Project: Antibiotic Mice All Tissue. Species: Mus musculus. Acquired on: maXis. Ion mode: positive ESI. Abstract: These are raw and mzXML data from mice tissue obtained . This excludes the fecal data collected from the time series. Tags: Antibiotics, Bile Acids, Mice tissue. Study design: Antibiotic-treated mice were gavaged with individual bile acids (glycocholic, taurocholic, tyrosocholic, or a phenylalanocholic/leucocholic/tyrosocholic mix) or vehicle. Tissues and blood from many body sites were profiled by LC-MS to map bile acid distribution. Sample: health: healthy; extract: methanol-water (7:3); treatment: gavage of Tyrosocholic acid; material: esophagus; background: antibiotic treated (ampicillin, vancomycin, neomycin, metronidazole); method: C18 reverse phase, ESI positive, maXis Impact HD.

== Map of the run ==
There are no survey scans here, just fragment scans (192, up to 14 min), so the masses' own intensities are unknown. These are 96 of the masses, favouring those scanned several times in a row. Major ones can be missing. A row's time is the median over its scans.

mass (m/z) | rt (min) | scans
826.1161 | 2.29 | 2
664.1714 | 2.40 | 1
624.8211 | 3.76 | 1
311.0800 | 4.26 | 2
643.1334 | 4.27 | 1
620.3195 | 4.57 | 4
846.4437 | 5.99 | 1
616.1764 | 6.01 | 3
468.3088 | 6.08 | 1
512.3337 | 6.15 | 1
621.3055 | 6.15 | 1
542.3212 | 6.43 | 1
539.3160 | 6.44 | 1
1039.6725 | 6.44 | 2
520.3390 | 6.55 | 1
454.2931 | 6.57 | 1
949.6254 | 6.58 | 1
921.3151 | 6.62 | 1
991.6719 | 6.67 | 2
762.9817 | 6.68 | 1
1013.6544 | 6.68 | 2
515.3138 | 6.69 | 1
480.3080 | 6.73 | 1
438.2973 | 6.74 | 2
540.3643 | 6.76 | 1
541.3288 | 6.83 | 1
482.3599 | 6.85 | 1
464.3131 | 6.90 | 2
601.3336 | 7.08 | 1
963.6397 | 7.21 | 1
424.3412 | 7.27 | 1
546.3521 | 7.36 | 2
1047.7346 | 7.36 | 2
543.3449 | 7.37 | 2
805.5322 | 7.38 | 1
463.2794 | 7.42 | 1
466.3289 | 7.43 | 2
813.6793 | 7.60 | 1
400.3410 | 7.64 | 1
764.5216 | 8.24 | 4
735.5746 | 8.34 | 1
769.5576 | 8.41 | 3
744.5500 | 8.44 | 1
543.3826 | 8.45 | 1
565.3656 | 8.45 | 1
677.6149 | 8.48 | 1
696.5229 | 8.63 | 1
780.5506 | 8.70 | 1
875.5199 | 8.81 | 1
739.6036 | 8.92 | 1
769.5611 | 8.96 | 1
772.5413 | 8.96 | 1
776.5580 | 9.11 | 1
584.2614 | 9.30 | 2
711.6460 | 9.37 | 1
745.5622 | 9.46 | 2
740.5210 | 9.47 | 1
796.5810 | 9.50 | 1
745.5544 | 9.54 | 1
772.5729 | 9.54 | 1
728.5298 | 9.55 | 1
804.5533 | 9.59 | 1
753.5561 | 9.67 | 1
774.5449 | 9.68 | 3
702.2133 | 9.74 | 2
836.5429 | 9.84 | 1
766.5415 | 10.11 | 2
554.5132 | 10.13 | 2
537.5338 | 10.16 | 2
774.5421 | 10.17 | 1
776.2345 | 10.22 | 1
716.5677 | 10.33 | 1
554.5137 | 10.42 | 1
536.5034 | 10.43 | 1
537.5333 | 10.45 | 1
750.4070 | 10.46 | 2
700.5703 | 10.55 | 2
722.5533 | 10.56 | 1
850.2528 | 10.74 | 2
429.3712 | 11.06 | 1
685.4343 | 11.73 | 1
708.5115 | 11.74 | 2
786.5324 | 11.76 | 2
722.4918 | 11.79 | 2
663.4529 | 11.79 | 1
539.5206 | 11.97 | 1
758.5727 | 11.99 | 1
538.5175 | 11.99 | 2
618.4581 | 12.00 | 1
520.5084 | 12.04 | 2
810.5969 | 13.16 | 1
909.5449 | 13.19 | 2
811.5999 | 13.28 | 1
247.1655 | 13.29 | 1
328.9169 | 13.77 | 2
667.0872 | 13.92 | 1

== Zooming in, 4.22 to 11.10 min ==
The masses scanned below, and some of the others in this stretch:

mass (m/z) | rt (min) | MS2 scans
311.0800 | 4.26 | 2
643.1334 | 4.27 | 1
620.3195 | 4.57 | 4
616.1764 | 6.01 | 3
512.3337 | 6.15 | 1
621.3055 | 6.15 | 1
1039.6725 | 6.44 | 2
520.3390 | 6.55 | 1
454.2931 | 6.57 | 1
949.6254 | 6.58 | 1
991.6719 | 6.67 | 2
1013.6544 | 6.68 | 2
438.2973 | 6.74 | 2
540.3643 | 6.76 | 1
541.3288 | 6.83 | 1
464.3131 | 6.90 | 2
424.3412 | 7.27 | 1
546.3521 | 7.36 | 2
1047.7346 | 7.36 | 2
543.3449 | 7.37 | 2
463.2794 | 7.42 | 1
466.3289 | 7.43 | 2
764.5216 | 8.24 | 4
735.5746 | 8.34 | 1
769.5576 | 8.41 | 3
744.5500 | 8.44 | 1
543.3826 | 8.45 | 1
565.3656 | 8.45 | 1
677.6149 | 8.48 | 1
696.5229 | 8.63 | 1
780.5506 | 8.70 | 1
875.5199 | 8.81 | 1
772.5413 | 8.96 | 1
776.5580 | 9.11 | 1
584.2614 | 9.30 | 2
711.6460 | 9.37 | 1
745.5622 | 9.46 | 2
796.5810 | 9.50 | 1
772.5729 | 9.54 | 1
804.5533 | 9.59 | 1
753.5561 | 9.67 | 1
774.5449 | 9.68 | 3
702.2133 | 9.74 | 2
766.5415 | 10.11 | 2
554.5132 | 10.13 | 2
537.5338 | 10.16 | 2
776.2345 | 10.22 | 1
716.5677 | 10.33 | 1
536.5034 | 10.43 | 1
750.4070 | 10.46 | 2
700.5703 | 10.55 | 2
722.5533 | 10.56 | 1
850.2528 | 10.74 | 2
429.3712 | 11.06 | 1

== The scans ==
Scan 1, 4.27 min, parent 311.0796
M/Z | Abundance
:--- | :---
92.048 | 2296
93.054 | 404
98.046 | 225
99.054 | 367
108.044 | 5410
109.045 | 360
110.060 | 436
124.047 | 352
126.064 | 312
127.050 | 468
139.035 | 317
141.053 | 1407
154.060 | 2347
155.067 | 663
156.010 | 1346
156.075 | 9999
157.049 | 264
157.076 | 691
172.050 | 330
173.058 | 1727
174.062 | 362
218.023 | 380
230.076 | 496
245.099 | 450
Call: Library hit: Sulfadimethoxine; C12H14N4O4S; [M+H]+; O(C)c1cc(NS(=O)(=O)c2ccc(N)cc2)nc(OC)n1. Could also be Sulfadoxine (COc1ncnc(NS(=O)(=O)c2ccc(N)cc2)c1OC).

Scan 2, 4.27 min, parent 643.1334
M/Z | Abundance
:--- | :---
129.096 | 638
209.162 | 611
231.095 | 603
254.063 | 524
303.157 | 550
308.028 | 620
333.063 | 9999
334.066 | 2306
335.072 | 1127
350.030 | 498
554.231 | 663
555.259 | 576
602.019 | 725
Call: Elutes with scan 1, and the two masses fit one molecule, C12H14N4O4S, as [M+H]+ there and [2M+Na]+ here. That would make the ion C24H28N8NaO8S2+.

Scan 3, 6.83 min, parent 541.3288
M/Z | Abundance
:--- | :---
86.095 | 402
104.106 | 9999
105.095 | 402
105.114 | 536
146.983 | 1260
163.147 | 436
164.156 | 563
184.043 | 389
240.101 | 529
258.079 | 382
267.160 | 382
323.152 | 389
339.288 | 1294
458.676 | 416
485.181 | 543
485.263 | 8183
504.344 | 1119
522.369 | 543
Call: Fragments with one fitting formula: 105.114 C3H13N4+, 104.106 C5H14NO+. No confident formula. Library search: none.

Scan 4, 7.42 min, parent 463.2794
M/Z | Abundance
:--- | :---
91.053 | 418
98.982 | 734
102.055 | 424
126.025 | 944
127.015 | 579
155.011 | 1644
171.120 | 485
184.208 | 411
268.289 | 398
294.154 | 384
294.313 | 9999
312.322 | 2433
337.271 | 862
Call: Best ion formula, uncertain: C23H44O7P+. A better scan would help confirm this.

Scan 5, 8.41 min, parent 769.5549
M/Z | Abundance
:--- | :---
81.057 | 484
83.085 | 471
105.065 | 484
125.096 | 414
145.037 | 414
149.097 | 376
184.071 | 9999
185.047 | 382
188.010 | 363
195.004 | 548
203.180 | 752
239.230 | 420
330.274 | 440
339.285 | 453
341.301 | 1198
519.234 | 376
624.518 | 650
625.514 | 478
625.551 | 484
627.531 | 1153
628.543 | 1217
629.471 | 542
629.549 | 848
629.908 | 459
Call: Best ion formula, uncertain: C43H79NO8P+. The selected precursor is its M+1 isotope peak.

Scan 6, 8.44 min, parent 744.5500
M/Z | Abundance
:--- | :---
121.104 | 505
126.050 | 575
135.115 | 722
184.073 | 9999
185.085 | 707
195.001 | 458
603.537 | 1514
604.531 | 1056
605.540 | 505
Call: Best ion formula, uncertain: C41H79NO8P+. (p = 0.87)

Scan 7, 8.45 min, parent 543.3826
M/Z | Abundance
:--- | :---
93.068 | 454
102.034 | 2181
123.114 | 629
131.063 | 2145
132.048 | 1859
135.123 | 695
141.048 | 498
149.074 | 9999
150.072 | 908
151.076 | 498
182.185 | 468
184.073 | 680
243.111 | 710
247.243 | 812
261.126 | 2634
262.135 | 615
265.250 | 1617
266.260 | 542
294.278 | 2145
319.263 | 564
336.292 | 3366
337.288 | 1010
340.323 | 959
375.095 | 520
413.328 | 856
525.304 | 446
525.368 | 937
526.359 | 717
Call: Likely formula C29H54N2O5S ([M+H]+, ion C29H55N2O5S+). A better scan would help confirm this. (p = 0.90).
Candidates for C29H54N2O5S [M+H]+, with the chance of each: CCCCCCCCC=CCCCCCCCC(=O)SCCNC(=O)CCNC(=O)C(O)C(C)(C)CO (in silico) 0.13; CCCCCCCCC=CCCCCCCCC(=O)NCCSC(=O)CCNC(=O)C(O)C(C)(C)CO 0.04; something else 0.83

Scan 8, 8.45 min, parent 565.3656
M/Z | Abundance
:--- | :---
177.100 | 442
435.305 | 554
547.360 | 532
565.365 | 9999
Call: Comes out with scan 7, and the two masses fit one molecule, C29H54N2O5S, as [M+H]+ there and [M+Na]+ here. From this scan alone: Best ion formula, uncertain: C31H53N2O5S+. (p = 0.55)

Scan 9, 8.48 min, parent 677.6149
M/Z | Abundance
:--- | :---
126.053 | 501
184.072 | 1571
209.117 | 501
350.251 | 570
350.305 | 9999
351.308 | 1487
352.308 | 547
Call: Best ion formula, uncertain: C40H82N2NaO4+. (p = 0.61)

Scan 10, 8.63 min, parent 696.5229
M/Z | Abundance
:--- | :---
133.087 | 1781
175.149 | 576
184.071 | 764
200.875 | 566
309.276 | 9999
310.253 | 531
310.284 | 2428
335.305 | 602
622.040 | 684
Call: Ion formula C36H74NO11+; adduct and structure open.

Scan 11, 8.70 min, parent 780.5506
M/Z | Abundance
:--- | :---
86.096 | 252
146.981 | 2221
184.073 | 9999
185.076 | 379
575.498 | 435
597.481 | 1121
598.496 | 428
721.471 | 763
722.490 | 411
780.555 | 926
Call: Best ion formula, uncertain: C42H80NNaO8P+. (p = 0.62)

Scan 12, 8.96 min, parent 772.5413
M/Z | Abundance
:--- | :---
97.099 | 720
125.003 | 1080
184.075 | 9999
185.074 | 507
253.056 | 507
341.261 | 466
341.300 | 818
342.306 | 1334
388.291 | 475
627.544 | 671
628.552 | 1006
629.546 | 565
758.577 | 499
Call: Probably PC 34:3;O, C42H78NO9P, as [M+H]+. (p = 0.84)

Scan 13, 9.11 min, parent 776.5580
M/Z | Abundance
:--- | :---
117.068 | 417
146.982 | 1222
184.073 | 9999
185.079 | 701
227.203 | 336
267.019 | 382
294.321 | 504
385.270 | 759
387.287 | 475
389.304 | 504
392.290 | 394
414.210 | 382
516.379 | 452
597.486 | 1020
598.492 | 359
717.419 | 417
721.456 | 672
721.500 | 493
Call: Ion formula C45H79NO7P+; adduct and structure open. A better scan would help confirm this. (p = 0.94)

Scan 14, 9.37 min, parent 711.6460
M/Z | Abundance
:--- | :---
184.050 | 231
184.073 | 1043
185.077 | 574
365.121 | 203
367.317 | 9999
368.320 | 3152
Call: Best ion formula, uncertain: C42H88NaO6+. (p = 0.88)

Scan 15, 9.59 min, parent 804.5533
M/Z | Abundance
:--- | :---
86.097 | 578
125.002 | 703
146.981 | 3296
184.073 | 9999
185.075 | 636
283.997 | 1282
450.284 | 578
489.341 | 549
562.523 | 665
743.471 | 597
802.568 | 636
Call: Best ion formula, uncertain: C44H80NNaO8P+. (p = 0.87) Likely class: Glycerophospholipids.

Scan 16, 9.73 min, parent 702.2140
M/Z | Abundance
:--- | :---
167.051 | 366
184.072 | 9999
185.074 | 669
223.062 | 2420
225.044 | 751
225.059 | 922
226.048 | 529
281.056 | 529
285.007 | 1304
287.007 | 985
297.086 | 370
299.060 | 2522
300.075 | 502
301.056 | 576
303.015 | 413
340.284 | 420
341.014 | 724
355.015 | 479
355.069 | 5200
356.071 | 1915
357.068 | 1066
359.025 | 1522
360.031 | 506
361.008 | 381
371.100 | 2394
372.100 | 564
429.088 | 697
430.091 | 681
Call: Likely siloxane background ion. (p = 0.95)

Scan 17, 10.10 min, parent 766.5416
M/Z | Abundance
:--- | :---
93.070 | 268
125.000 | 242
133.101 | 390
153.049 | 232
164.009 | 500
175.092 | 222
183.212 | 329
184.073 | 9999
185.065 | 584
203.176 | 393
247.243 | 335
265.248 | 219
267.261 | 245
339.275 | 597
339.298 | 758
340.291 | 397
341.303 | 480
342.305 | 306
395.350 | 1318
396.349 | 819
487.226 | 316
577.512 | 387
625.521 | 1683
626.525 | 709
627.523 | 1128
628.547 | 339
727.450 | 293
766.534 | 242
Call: Neutral losses: C2H8NO4P to 625.521. Best ion formula, uncertain: C43H77NO8P+. A better scan would help confirm this. (p = 0.81)

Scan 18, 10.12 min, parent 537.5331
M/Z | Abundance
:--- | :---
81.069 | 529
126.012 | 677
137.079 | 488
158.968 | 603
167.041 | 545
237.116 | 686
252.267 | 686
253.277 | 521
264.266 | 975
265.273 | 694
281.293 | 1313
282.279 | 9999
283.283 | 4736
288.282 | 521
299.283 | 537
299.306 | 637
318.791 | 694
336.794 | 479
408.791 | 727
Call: [M+H]+ of C34H68N2O2; a weak lead is N-[2-(hexadecanoylamino)ethyl]hexadecanamide, CCCCCCCCCCCCCCCC(=O)NCCNC(=O)CCCCCCCCCCCCCCC or something close to it. A better scan would help confirm this. (p = 0.59)

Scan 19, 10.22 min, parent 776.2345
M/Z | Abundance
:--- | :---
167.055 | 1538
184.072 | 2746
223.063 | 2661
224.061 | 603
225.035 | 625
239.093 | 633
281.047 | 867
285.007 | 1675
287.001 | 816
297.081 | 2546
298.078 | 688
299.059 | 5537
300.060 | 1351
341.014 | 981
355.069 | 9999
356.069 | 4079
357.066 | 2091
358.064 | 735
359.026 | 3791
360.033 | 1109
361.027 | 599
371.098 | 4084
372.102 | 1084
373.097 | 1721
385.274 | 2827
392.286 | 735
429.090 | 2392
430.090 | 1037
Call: Likely siloxane background ion. (p = 0.95)

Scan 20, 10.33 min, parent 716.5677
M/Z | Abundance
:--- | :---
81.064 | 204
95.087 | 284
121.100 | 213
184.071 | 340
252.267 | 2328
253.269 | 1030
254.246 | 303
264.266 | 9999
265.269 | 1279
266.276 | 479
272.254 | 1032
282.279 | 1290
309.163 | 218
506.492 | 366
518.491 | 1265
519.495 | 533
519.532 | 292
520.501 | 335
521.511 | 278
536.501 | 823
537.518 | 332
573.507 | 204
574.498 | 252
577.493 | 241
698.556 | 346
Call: Ion formula C40H78NO9+; adduct and structure open. A better scan would help confirm this.

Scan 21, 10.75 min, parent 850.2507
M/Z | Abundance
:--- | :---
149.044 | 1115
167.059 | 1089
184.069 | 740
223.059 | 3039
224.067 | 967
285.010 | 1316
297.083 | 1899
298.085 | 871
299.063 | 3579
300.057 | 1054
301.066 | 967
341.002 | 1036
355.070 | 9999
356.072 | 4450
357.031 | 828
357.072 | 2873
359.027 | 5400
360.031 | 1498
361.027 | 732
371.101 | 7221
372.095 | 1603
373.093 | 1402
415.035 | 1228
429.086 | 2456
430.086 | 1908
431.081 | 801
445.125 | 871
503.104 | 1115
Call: Likely siloxane background ion. (p = 0.95)

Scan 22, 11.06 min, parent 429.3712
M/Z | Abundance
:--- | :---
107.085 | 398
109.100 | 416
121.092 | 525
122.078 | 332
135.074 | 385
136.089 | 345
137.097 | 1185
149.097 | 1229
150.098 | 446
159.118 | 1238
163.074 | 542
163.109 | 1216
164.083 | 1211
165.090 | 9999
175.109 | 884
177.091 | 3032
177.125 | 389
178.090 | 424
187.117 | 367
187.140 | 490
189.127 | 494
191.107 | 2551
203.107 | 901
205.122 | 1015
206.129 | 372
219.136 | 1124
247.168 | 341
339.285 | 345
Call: [M+H]+ of C29H48O2; a weak lead is CC(C)=CCCC(C)CCCC(C)CCCC1(C)CCc2c(C)c(O)c(C)c(C)c2O1 or something close to it. (p = 0.51).
Candidates for C29H48O2 [M+H]+, with the chance of each: CC(C)=CCCC(C)CCCC(C)CCCC1(C)CCc2c(C)c(O)c(C)c(C)c2O1 0.41; something else 0.59

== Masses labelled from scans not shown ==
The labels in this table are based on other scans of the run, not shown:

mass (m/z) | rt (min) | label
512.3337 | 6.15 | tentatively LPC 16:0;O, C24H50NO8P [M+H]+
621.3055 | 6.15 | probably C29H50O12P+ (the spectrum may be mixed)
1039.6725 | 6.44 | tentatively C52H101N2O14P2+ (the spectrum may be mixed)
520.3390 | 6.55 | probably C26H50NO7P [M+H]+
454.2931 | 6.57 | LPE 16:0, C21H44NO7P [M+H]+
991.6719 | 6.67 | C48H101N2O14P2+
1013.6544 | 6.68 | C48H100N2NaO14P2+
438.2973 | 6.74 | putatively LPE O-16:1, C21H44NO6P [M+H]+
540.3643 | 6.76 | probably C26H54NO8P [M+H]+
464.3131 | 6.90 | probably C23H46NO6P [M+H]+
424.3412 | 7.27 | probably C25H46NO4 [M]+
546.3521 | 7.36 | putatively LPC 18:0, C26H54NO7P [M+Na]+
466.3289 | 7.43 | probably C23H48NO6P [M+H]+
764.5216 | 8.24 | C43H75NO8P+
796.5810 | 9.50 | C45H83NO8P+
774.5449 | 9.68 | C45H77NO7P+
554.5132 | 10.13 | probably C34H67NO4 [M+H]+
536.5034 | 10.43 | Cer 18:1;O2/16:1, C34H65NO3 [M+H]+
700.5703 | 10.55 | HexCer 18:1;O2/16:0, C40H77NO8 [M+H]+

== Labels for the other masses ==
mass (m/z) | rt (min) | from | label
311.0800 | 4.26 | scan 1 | putatively Sulfadimethoxine or an isomer, C12H14N4O4S [M+H]+, often an added standard
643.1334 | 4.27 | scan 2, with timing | probably [2M+Na]+ of the molecule that gives 311.0800 (putatively Sulfadimethoxine or an isomer), often an added standard
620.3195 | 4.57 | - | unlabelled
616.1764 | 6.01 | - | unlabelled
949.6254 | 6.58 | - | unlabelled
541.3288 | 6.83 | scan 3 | unlabelled
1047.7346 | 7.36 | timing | probably [2M+H]+ of the molecule that gives 546.3521 (putatively LPC 18:0)
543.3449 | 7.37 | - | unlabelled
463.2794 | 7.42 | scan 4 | tentatively C23H44O7P+
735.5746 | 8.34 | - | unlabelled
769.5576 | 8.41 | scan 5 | perhaps an isotope peak of C43H79NO8P+
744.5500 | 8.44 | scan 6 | tentatively C41H79NO8P+
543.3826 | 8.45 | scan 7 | probably C29H54N2O5S [M+H]+
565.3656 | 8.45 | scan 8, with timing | tentatively C31H53N2O5S+, though it may just be [M+Na]+ of the molecule that gives 543.3826 (C29H54N2O5S)
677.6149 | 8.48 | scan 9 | tentatively C40H82N2NaO4+
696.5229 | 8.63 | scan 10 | probably C36H74NO11+
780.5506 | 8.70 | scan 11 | tentatively C42H80NNaO8P+
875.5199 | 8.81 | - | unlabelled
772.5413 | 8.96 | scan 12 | likely PC 34:3;O, C42H78NO9P [M+H]+
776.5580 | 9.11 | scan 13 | probably C45H79NO7P+
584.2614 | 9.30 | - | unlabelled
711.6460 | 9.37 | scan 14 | tentatively C42H88NaO6+
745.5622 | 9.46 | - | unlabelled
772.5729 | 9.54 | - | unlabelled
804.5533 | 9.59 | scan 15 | tentatively C44H80NNaO8P+
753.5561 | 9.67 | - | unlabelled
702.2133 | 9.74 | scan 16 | probably a siloxane background ion
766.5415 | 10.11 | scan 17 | tentatively C43H77NO8P+
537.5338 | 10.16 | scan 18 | tentatively N-[2-(hexadecanoylamino)ethyl]hexadecanamide or an isomer, C34H68N2O2 [M+H]+, usually a lab contaminant
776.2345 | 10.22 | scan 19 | probably a siloxane background ion
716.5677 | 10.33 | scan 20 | probably C40H78NO9+
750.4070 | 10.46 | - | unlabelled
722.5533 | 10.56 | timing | probably [M+Na]+ of the molecule that gives 700.5703 (HexCer 18:1;O2/16:0)
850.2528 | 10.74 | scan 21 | probably a siloxane background ion
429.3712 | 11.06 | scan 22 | tentatively CC(C)=CCCC(C)CCCC(C)CCCC1(C)CCc2c(C)c(O)c(C)c(C)c2O1 or an isomer, C29H48O2 [M+H]+

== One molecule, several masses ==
- At 4.26 min, 2 masses probably come from one molecule, putatively Sulfadimethoxine or an isomer (C12H14N4O4S), often an added standard: 311.0800 [M+H]+ and 643.1334 [2M+Na]+.
- At 7.36 min, 2 masses probably come from one molecule, putatively LPC 18:0 (C26H54NO7P): 546.3521 [M+Na]+ and 1047.7346 [2M+H]+.
- At 10.55 min, 2 masses probably come from one molecule, HexCer 18:1;O2/16:0 (C40H77NO8): 700.5703 [M+H]+ and 722.5533 [M+Na]+.